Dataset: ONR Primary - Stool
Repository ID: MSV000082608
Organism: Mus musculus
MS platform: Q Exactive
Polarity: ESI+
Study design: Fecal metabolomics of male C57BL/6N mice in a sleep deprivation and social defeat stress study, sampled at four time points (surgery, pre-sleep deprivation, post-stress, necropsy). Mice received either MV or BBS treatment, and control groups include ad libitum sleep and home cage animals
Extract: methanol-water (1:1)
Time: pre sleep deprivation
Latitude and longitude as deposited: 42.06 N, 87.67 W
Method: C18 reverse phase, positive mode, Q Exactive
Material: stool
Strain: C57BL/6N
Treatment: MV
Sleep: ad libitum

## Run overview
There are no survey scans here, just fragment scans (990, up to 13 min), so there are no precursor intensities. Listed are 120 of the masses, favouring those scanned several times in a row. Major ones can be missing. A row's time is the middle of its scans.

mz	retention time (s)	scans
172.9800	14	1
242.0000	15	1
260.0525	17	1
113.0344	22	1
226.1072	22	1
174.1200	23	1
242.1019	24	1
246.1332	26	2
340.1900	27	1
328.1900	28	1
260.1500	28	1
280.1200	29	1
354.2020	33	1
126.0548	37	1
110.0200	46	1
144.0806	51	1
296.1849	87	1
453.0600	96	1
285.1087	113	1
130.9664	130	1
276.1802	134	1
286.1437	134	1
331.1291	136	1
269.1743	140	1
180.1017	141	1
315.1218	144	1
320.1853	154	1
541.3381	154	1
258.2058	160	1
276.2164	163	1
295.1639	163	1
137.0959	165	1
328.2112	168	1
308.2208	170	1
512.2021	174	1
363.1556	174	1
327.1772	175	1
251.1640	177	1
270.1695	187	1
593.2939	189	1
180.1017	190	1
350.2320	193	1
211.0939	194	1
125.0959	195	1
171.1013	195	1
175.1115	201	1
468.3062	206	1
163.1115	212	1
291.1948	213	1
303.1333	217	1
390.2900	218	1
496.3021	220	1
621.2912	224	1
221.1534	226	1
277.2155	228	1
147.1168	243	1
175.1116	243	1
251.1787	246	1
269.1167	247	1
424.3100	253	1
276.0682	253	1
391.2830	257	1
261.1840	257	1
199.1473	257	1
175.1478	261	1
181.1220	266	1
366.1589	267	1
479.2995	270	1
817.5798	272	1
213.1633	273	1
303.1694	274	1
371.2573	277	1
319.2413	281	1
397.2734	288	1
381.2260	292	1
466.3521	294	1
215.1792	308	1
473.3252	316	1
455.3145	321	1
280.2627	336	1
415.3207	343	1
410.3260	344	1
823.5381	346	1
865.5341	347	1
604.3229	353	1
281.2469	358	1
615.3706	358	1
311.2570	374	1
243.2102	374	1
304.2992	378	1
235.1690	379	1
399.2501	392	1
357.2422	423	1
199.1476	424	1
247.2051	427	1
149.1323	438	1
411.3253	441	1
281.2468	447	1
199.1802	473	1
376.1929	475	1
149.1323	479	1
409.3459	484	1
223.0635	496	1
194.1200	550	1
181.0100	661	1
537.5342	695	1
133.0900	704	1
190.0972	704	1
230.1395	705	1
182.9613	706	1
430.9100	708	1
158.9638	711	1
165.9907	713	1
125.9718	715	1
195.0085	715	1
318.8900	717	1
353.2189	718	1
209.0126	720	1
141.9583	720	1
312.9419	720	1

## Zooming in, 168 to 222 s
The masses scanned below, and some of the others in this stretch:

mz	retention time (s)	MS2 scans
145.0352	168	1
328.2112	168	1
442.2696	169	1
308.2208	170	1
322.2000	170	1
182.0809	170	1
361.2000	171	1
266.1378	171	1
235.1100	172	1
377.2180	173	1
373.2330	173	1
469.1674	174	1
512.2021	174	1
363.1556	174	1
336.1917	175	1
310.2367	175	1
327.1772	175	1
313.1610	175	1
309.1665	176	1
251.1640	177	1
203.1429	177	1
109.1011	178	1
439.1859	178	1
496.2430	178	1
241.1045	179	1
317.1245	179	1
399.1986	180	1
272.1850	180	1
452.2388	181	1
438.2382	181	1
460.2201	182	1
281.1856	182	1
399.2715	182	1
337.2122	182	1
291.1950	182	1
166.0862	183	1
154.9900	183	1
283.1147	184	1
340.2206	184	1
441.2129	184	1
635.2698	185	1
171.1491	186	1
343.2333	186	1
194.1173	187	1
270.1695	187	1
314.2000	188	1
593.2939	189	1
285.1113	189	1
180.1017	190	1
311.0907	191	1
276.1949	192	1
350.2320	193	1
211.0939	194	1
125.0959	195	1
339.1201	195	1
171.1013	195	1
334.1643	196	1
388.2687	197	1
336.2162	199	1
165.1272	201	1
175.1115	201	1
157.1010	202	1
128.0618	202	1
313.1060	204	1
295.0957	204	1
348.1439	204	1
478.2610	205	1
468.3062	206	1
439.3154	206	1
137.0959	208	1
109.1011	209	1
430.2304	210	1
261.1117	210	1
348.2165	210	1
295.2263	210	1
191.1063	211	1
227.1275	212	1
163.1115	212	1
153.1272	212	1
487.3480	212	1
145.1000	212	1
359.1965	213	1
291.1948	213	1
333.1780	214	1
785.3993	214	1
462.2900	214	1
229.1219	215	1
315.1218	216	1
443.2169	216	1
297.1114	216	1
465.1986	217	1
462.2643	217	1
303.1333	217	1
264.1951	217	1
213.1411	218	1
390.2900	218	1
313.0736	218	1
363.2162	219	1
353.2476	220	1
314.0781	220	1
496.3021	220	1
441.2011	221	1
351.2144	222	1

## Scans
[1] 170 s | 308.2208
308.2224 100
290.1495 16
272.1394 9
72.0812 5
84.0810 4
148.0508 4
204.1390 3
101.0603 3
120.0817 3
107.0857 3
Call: Ion formula C18H30NO3+; adduct and structure open. A better scan would help confirm this.

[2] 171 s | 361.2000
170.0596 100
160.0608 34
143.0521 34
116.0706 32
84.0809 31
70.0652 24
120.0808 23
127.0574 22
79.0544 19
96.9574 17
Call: Small ions: 120.0808 C8H10N+, 116.0706 C5H10NO2+, 84.0809 C5H10N+, 79.0544 C6H7+, 70.0652 C4H8N+. Often a marker: 120.0808 (phenylalanine immonium), 84.0809 (lysine or pipecolate immonium), 70.0652 (proline immonium); isomers are possible.

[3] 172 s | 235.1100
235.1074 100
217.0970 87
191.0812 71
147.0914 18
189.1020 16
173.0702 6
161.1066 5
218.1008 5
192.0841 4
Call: Ion C12H15N2O3+, likely [M+H]+ of C12H14N2O3; structure open.
Annotated peaks: 147.0914 C9H11N2+ loss of C3H4O3 | 161.1066 C10H13N2+ loss of C2H2O3 | 173.0702 C10H9N2O+ loss of C2H6O2 | 189.1020 C11H13N2O+ loss of CH2O2 | 191.0812 C10H11N2O2+ loss of C2H4O | 217.0970 C12H13N2O2+ loss of H2O | 235.1074 C12H15N2O3+ precursor

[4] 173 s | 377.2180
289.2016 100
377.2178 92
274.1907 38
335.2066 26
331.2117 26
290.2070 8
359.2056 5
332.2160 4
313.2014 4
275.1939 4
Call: Precursor loses C2H2O to 335.2066, CH2O2 to 331.2117. Formula candidates: C19H29N4O4+ 0.74. The first would be C19H28N4O4 as [M+H]+. Under C19H29N4O4+: assigned ions: 335.2066 C17H27N4O3+, 331.2117 C18H27N4O2+, 289.2016 C16H25N4O+, 274.1907 C16H24N3O+.

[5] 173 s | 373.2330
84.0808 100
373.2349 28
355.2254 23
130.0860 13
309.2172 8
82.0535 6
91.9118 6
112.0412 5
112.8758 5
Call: Ion C18H33N2O6+, likely [M+H]+ of C18H32N2O6; structure open.
Annotated peaks: 84.0808 C5H10N+ | 130.0860 C6H12NO2+ | 309.2172 C17H29N2O3+ loss of CH2O2 + H2O | 373.2349 C18H33N2O6+ precursor

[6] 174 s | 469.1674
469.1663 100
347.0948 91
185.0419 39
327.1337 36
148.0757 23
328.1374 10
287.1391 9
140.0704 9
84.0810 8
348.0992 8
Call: Tentative composition C20H30NaO11+.
Ranked candidates for C20H30O11 [M+Na]+: Cc1ccc(OC2OC(CO)C(O)C(O)C2OC2OC(CO)C(O)C(O)C2O)cc1C (in silico) (9%) | Phenethyl sophoroside, OCC1OC(OC2C(OCCc3ccccc3)OC(CO)C(O)C2O)C(O)C(O)C1O (4%) | not listed (87%)
Annotated peaks: 185.0419 C6H10NaO5+ | 347.0948 C12H20NaO10+ | 469.1663 C20H30NaO11+ precursor

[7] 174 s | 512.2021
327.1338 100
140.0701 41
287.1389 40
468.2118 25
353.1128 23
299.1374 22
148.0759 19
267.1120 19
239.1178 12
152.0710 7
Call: Tentative composition C26H30N3O8+.
Annotated peaks: 140.0701 C7H10NO2+ | 148.0759 C9H10NO+ | 152.0710 C8H10NO2+ | 239.1178 C15H15N2O+ | 267.1120 C16H15N2O2+ | 287.1389 C16H19N2O3+ | 299.1374 C17H19N2O3+ | 327.1338 C18H19N2O4+ | 353.1128 C19H17N2O5+ | 468.2118 C25H30N3O6+ loss of CO2

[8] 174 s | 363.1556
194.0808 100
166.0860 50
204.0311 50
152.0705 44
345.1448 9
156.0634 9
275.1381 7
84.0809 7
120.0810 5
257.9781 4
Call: Tentative composition C18H23N2O6+.
Annotated peaks: 84.0809 C5H10N+ | 120.0810 C8H10N+ | 152.0705 C8H10NO2+ | 166.0860 C9H12NO2+ | 194.0808 C10H12NO3+ | 275.1381 C15H19N2O3+ loss of C3H4O3 | 345.1448 C18H21N2O5+ loss of H2O

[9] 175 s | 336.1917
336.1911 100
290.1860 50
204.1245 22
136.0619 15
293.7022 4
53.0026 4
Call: Ion C17H26N3O4+, likely [M+H]+ of C17H25N3O4; structure open. A better scan would help confirm this.
Ranked candidates for C17H25N3O4 [M+H]+: Gly-Phe-Leu, CC(C)CC(NC(=O)C(Cc1ccccc1)NC(=O)CN)C(=O)O (14%) | Gly-Phe-Ile, CCC(C)C(NC(=O)C(Cc1ccccc1)NC(=O)CN)C(=O)O (5%) | not listed (81%)
Annotated peaks: 53.0026 C3HO+ | 290.1860 C16H24N3O2+ loss of CH2O2 | 336.1911 C17H26N3O4+ precursor

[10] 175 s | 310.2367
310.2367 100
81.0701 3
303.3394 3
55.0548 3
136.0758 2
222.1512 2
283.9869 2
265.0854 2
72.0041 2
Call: Ion C18H32NO3+, likely [M+H]+ of C18H31NO3; structure open.

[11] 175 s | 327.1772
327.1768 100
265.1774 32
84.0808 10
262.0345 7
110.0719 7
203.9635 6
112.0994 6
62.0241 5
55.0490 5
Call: Small ions: 84.0808 C5H10N+. Often a marker: 84.0808 (lysine or pipecolate immonium); isomers are possible.

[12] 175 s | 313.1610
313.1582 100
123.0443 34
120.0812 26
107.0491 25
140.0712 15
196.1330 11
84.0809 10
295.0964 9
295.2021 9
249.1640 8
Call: Small ions: 107.0491 C7H7O+, 84.0809 C5H10N+. Often a marker: 84.0809 (lysine or pipecolate immonium); isomers are possible.

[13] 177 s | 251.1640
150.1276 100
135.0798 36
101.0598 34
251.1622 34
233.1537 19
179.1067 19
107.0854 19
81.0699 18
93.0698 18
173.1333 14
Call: Ion C15H23O3+, likely [M+H]+ of C15H22O3; structure open.
Annotated peaks: 81.0699 C6H9+ | 93.0698 C7H9+ | 101.0598 C5H9O2+ | 107.0854 C8H11+ | 135.0798 C9H11O+ | 173.1333 C13H17+ loss of C2H6O3 | 179.1067 C11H15O2+ loss of C4H8O | 233.1537 C15H21O2+ loss of H2O | 251.1622 C15H23O3+ precursor

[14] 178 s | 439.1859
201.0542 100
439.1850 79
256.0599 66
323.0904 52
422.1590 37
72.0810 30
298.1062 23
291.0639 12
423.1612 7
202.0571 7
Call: Ion C24H27N2O6+, likely [M+H]+ of C24H26N2O6; structure open.
Annotated peaks: 72.0810 C4H10N+ | 201.0542 C12H9O3+ | 256.0599 C14H10NO4+ | 291.0639 C18H11O4+ | 298.1062 C17H16NO4+ | 323.0904 C19H15O5+ | 422.1590 C24H24NO6+ loss of NH3 | 439.1850 C24H27N2O6+ precursor

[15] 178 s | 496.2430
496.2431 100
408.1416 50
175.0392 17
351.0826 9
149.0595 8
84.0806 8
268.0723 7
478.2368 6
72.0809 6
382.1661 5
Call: Ion formula C27H34N3O6+; adduct and structure open. A better scan would help confirm this.

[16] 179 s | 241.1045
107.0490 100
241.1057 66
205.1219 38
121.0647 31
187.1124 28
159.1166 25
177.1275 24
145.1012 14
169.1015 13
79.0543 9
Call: Tentative composition C10H18NaO5+. This ion alone may not settle the call.

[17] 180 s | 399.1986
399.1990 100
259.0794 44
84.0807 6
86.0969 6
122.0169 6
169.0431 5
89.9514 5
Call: Small ions: 86.0969 C5H12N+, 84.0807 C5H10N+.

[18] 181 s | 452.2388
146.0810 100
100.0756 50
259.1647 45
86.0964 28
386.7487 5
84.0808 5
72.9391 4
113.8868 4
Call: Ion C22H34N3O7+, likely [M+H]+ of C22H33N3O7; structure open.
Annotated peaks: 84.0808 C5H10N+ | 86.0964 C5H12N+ | 100.0756 C5H10NO+ | 146.0810 C6H12NO3+ | 259.1647 C12H23N2O4+

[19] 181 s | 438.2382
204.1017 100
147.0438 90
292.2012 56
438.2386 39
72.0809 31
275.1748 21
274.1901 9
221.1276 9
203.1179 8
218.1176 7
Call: C25H31N3O4, [M+H]+: Dicoumaroyl Spermidine or an isomer (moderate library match). O=C(C=Cc1ccc(O)cc1)NCCCCNCCCNC(=O)C=Cc1ccc(O)cc1.
Annotated peaks: 72.0809 C4H10N+ | 147.0438 C9H7O2+ | 203.1179 C12H15N2O+ | 204.1017 C12H14NO2+ | 221.1276 C12H17N2O2+ | 274.1901 C16H24N3O+ | 275.1748 C16H23N2O2+ | 292.2012 C16H26N3O2+ | 438.2386 C25H32N3O4+ precursor

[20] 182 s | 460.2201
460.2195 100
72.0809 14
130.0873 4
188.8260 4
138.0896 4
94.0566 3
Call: Elutes with scan 19, and the two masses fit one molecule, C25H31N3O4, as [M+H]+ there and [M+Na]+ here. So this ion is probably C25H31N3NaO4+.
Ranked candidates for C25H31N3O4 [M+Na]+: Cc1cc(OCC(C)C)ccc1C(O)=C1C(=O)C(=O)N(CCN(C)C)C1c1cccnc1 (11%) | not listed (89%)
Annotated peaks: 72.0809 C4H10N+ | 138.0896 C6H13NNaO+ | 460.2195 C25H31N3NaO4+ precursor

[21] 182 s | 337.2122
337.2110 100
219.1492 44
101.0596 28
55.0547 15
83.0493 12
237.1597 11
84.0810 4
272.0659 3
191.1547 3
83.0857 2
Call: Tentative composition C18H29N2O4+. A better scan would help confirm this.
Annotated peaks: 55.0547 C4H7+ | 83.0493 C5H7O+ | 83.0857 C6H11+ | 84.0810 C5H10N+ | 101.0596 C5H9O2+ | 191.1547 C12H19N2+ | 219.1492 C13H19N2O+ | 237.1597 C13H21N2O2+ | 337.2110 C18H29N2O4+ precursor

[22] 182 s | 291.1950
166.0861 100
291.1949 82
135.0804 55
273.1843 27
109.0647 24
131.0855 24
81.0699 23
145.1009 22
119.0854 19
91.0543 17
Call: Ion formula C18H27O3+; adduct and structure open.
Annotated peaks: 81.0699 C6H9+ | 91.0543 C7H7+ | 109.0647 C7H9O+ | 119.0854 C9H11+ | 131.0855 C10H11+ | 135.0804 C9H11O+ | 145.1009 C11H13+ | 273.1843 C18H25O2+ loss of H2O | 291.1949 C18H27O3+ precursor

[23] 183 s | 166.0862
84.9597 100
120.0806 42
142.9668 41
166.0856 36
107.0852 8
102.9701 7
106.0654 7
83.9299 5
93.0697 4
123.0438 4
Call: Ion formula C9H12NO2+; adduct and structure open. Some main peaks are unassigned, so the spectrum may be mixed.

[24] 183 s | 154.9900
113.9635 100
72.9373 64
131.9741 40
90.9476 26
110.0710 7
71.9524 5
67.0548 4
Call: Likely inorganic or metal-containing ion.

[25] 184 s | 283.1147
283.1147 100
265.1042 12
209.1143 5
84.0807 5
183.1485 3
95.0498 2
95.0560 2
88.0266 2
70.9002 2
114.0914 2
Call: Precursor loses H2O to 265.1042, C2H2O3 to 209.1143. Small ions: 114.0914 C6H12NO+, 95.0498 C6H7O+, 84.0807 C5H10N+. Often a marker: 84.0807 (lysine or pipecolate immonium); isomers are possible. Formula candidates: C10H23N2O3S2+ 0.28.

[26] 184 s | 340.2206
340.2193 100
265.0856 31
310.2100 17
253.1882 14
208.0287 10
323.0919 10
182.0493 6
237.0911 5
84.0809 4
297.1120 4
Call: Precursor loses CH2O to 310.2100. Small ions: 84.0809 C5H10N+.

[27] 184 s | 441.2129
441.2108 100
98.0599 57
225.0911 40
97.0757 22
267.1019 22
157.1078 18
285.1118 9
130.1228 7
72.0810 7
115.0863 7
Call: Ion C23H29N4O5+, likely [M+H]+ of C23H28N4O5; structure open.
Ranked candidates for C23H28N4O5 [M+H]+: N=C(N)NCCCCNC(=O)C1c2cc(CCC(=O)O)ccc2OC1c1ccc(O)cc1 (in silico) (13%) | N=C(N)NCCCCNC(=O)C1C(c2ccc(O)cc2)C(C(=O)O)C1c1ccc(O)cc1 (in silico) (3%) | not listed (84%)
Annotated peaks: 72.0810 C4H10N+ | 97.0757 C5H9N2+ | 98.0599 C5H8NO+ | 115.0863 C5H11N2O+ | 130.1228 C7H16NO+ | 157.1078 C6H13N4O+ | 225.0911 C15H13O2+ | 267.1019 C17H15O3+ | 285.1118 C17H17O4+ | 441.2108 C23H29N4O5+ precursor

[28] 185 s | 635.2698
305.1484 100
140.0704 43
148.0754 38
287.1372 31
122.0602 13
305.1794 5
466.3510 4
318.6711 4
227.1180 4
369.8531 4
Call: Tentative composition C31H41N2O12+. The selected precursor is its M+2 isotope peak.

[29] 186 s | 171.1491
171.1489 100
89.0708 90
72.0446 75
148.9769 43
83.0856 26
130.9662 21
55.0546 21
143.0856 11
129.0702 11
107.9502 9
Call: Ion C9H19N2O+, likely [M+H]+ of C9H18N2O; structure open.
Ranked candidates for C9H18N2O [M+H]+: 3-Cyclohexyl-1,1-dimethylurea, CN(C)C(=O)NC1CCCCC1 (34%) | not listed (66%)
Annotated peaks: 55.0546 C4H7+ | 72.0446 C3H6NO+ loss of C6H13N | 83.0856 C6H11+ loss of C3H8N2O | 89.0708 C3H9N2O+ loss of C6H10 | 171.1489 C9H19N2O+ precursor

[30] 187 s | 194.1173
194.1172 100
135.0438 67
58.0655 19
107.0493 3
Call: Tentatively (4-carboxyphenyl)methyl-trimethylazanium, C[N+](C)(C)Cc1ccc(C(=O)O)cc1 or a related isomer (C11H16NO2, [M]+).
Ranked candidates for C11H16NO2 [M]+: (4-carboxyphenyl)methyl-trimethylazanium, C[N+](C)(C)Cc1ccc(C(=O)O)cc1 (50%) | (3-carboxyphenyl)methyl-trimethylazanium, C[N+](C)(C)Cc1cccc(C(=O)O)c1 (6%) | not listed (44%)
Annotated peaks: 58.0655 C3H8N+ | 135.0438 C8H7O2+ loss of C3H9N | 194.1172 C11H16NO2+ precursor

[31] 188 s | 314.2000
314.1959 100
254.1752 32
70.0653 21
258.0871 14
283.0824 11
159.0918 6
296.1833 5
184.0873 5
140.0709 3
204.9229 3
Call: Small ions: 70.0653 C4H8N+. Often a marker: 70.0653 (proline immonium); isomers are possible.

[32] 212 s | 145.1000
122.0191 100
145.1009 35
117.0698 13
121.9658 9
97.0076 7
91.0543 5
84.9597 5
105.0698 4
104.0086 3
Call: Precursor loses C2H4 to 117.0698. Small ions: 117.0698 C9H9+, 91.0543 C7H7+.

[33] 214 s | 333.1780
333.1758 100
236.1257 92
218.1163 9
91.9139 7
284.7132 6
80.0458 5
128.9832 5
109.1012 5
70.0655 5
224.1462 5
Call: Small ions: 109.1012 C8H13+, 70.0655 C4H8N+.

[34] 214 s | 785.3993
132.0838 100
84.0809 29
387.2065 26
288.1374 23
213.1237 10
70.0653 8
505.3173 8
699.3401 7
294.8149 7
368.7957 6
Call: Ion C38H57N8O8S+, likely [M+H]+ of C38H56N8O8S; structure open.
Ranked candidates for C38H56N8O8S [M+H]+: CSCCC(C(=O)NC(CCC(N)=O)C(=O)NC(C(=O)NC(Cc1c[nH]c2ccccc12)C(=O)N1CCCC1C(=O)N1CCCC1C(=O)O)C(C)C)N(C)C (in silico) (10%) | not listed (90%)
Annotated peaks: 70.0653 C4H8N+ | 84.0809 C5H10N+ | 132.0838 C6H14NS+

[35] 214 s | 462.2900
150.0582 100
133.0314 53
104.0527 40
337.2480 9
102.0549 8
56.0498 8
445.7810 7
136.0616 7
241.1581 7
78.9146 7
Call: Tentative composition C23H44NO6S+.
Annotated peaks: 56.0498 C3H6N+ | 102.0549 C4H8NO2+ | 104.0527 C4H10NS+ | 133.0314 C5H9O2S+ | 150.0582 C5H12NO2S+ | 241.1581 C17H21O+

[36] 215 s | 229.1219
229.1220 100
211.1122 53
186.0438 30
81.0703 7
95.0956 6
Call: Ion formula C15H17O2+; adduct and structure open.
Ranked candidates for C15H18O3 [M+H-H2O]+: Irofulven, CC1=C(CO)C2=C(C)C3(CC3)C(C)(O)C(=O)C2=C1 (26%) | not listed (74%)
Annotated peaks: 81.0703 C6H9+ | 211.1122 C15H15O+ loss of H2O | 229.1220 C15H17O2+ precursor

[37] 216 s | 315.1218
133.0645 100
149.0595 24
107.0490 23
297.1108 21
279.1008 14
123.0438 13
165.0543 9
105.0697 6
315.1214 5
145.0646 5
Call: Ion C18H19O5+, likely [M+H]+ of C18H18O5; structure open.
Ranked candidates for C18H18O5 [M+H]+: 5-Hydroxyenterolactone, O=C1OCC(Cc2cccc(O)c2)C1Cc1cc(O)cc(O)c1 (26%) | 4'-Hydroxyenterolactone, O=C1OCC(Cc2ccc(O)c(O)c2)C1Cc1cccc(O)c1 (10%) | 4-Hydroxyenterolactone, O=C1OCC(Cc2cccc(O)c2)C1Cc1ccc(O)c(O)c1 (8%) | 6'-Hydroxyenterolactone, O=C1OCC(Cc2cc(O)ccc2O)C1Cc1cccc(O)c1 (4%) | 6-Hydroxyenterolactone, O=C1OCC(Cc2cccc(O)c2)C1Cc1cc(O)ccc1O (4%) | not listed (48%)
Annotated peaks: 105.0697 C8H9+ | 107.0490 C7H7O+ | 123.0438 C7H7O2+ | 133.0645 C9H9O+ | 145.0646 C10H9O+ | 149.0595 C9H9O2+ | 165.0543 C9H9O3+ | 279.1008 C18H15O3+ loss of 2 H2O | 297.1108 C18H17O4+ loss of H2O | 315.1214 C18H19O5+ precursor

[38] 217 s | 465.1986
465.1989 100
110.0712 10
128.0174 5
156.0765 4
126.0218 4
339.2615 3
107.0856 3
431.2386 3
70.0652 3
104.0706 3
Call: Ion formula C24H30N2NaO6+; adduct and structure open. This ion alone may not settle the call.

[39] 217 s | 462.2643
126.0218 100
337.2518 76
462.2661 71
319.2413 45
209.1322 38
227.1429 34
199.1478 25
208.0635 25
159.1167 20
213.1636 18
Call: Tentative composition C26H40NO4S+.
Annotated peaks: 126.0218 C2H8NO3S+ | 159.1167 C12H15+ | 199.1478 C15H19+ | 208.0635 C7H14NO4S+ | 209.1322 C16H17+ | 213.1636 C16H21+ | 227.1429 C16H19O+ | 319.2413 C24H31+ | 337.2518 C24H33O+ | 462.2661 C26H40NO4S+ precursor

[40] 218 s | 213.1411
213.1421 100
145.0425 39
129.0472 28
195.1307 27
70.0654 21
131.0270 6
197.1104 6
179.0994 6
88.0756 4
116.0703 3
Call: Precursor loses H2O to 195.1307. Small ions: 70.0654 C4H8N+. Often a marker: 70.0654 (proline immonium); isomers are possible.

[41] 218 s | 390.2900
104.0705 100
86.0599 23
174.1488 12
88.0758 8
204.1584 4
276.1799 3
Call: Small ions: 174.1488 C9H20NO2+, 104.0705 C4H10NO2+, 88.0758 C4H10NO+, 86.0599 C4H8NO+.

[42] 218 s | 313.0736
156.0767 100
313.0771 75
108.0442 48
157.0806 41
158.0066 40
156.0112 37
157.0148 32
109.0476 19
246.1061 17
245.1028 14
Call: Small ions: 156.0767 C6H10N3O2+, 108.0442 C6H6NO+.

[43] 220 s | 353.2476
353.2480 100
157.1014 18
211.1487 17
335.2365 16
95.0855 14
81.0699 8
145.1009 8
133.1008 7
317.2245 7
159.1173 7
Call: Precursor loses H2O to 335.2365. Small ions: 159.1173 C12H15+, 157.1014 C12H13+, 145.1009 C11H13+, 133.1008 C10H13+, 95.0855 C7H11+, 81.0699 C6H9+.

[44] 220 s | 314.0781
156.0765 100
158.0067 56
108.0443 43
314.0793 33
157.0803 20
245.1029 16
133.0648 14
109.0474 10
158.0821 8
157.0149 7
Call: Small ions: 156.0765 C6H10N3O2+, 108.0443 C6H6NO+.

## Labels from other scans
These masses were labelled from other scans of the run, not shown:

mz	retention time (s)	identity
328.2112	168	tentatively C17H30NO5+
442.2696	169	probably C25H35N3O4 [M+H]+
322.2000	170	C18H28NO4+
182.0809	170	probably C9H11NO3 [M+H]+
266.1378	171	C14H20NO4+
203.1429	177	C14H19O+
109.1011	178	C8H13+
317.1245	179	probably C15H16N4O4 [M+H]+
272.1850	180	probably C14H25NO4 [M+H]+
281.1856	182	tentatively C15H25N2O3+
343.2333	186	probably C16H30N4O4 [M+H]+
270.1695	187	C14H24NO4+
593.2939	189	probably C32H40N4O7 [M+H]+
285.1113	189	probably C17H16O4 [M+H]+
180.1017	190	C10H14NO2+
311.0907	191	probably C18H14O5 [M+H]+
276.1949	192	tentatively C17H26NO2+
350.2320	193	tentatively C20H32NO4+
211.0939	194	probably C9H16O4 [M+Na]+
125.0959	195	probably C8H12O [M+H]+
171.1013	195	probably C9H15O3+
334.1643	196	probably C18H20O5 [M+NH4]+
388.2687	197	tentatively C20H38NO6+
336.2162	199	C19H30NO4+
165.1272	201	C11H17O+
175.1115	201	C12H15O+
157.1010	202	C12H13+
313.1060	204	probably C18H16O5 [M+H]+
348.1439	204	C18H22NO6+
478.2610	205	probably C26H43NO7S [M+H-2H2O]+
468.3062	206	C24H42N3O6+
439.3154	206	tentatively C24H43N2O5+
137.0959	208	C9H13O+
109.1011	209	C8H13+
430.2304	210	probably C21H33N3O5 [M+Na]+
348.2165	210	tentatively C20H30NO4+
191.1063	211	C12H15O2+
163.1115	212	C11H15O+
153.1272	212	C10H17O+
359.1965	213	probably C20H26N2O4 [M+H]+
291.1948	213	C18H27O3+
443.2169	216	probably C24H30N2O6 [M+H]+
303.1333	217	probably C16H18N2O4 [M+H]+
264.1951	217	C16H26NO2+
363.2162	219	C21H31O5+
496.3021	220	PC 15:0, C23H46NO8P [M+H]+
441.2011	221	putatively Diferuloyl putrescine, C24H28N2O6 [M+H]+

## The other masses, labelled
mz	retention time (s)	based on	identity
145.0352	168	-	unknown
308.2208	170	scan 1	probably C18H30NO3+
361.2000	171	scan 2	unknown
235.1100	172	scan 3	probably C12H14N2O3 [M+H]+
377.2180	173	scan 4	unknown
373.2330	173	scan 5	probably C18H32N2O6 [M+H]+
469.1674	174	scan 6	tentatively C20H30NaO11+
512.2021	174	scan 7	tentatively C26H30N3O8+
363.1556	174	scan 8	tentatively C18H23N2O6+
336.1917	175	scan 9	probably C17H25N3O4 [M+H]+
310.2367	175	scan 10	probably C18H31NO3 [M+H]+
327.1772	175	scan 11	unknown
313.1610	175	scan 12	unknown
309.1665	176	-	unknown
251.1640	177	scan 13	probably C15H22O3 [M+H]+
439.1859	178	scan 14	probably C24H26N2O6 [M+H]+
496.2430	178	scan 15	probably C27H34N3O6+
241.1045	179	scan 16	tentatively C10H18NaO5+
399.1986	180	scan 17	unknown
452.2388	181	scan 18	probably C22H33N3O7 [M+H]+
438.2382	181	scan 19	tentatively Dicoumaroyl Spermidine or an isomer, C25H31N3O4 [M+H]+
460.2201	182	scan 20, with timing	probably [M+Na]+ of the molecule that gives 438.2382 (tentatively Dicoumaroyl Spermidine or an isomer)
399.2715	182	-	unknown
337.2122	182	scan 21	tentatively C18H29N2O4+
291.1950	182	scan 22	C18H27O3+
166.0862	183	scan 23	probably C9H12NO2+ (the spectrum may be mixed)
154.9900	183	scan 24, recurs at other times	probably an inorganic or metal-containing ion (perhaps background, or a peak's tail)
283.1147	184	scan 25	unknown
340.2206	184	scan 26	unknown
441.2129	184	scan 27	probably C23H28N4O5 [M+H]+
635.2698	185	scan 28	perhaps an isotope peak of C31H41N2O12+
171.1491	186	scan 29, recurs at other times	probably C9H18N2O [M+H]+ (perhaps background, or a peak's tail)
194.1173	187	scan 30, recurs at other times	tentatively (4-carboxyphenyl)methyl-trimethylazanium or an isomer, C11H16NO2 [M]+, usually a lab contaminant (perhaps background, or a peak's tail)
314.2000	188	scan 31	unknown
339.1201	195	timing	probably [M+Na]+ of the molecule that gives 334.1643 (C18H20O5)
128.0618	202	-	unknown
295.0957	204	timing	probably [M+H-H2O]+ of the molecule that gives 313.1060 (C18H16O5)
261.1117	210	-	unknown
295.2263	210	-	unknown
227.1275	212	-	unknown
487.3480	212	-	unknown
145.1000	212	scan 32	unknown
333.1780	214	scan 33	unknown
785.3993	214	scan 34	probably C38H56N8O8S [M+H]+
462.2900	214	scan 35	tentatively C23H44NO6S+
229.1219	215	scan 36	C15H17O2+
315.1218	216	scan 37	probably C18H18O5 [M+H]+
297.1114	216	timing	probably [M+H-H2O]+ of the molecule that gives 315.1218 (C18H18O5)
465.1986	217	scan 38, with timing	probably [M+Na]+ of the molecule that gives 443.2169 (C24H30N2O6)
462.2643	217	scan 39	tentatively C26H40NO4S+
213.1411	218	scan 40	unknown
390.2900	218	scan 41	unknown
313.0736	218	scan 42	unknown
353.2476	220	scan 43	unknown
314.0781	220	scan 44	unknown
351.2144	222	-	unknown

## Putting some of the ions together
- At 181 s, 2 masses probably come from one molecule, tentatively Dicoumaroyl Spermidine or an isomer (C25H31N3O4): 438.2382 [M+H]+ and 460.2201 [M+Na]+.
- At 196 s, 2 masses probably come from one molecule, C18H20O5: 334.1643 [M+NH4]+ and 339.1201 [M+Na]+.
- At 204 s, 2 masses probably come from one molecule, C18H16O5: 313.1060 [M+H]+ and 295.0957 [M+H-H2O]+.
- At 216 s, 2 masses probably come from one molecule, C18H18O5: 315.1218 [M+H]+ and 297.1114 [M+H-H2O]+.
- At 216 s, 2 masses probably come from one molecule, C24H30N2O6: 443.2169 [M+H]+ and 465.1986 [M+Na]+.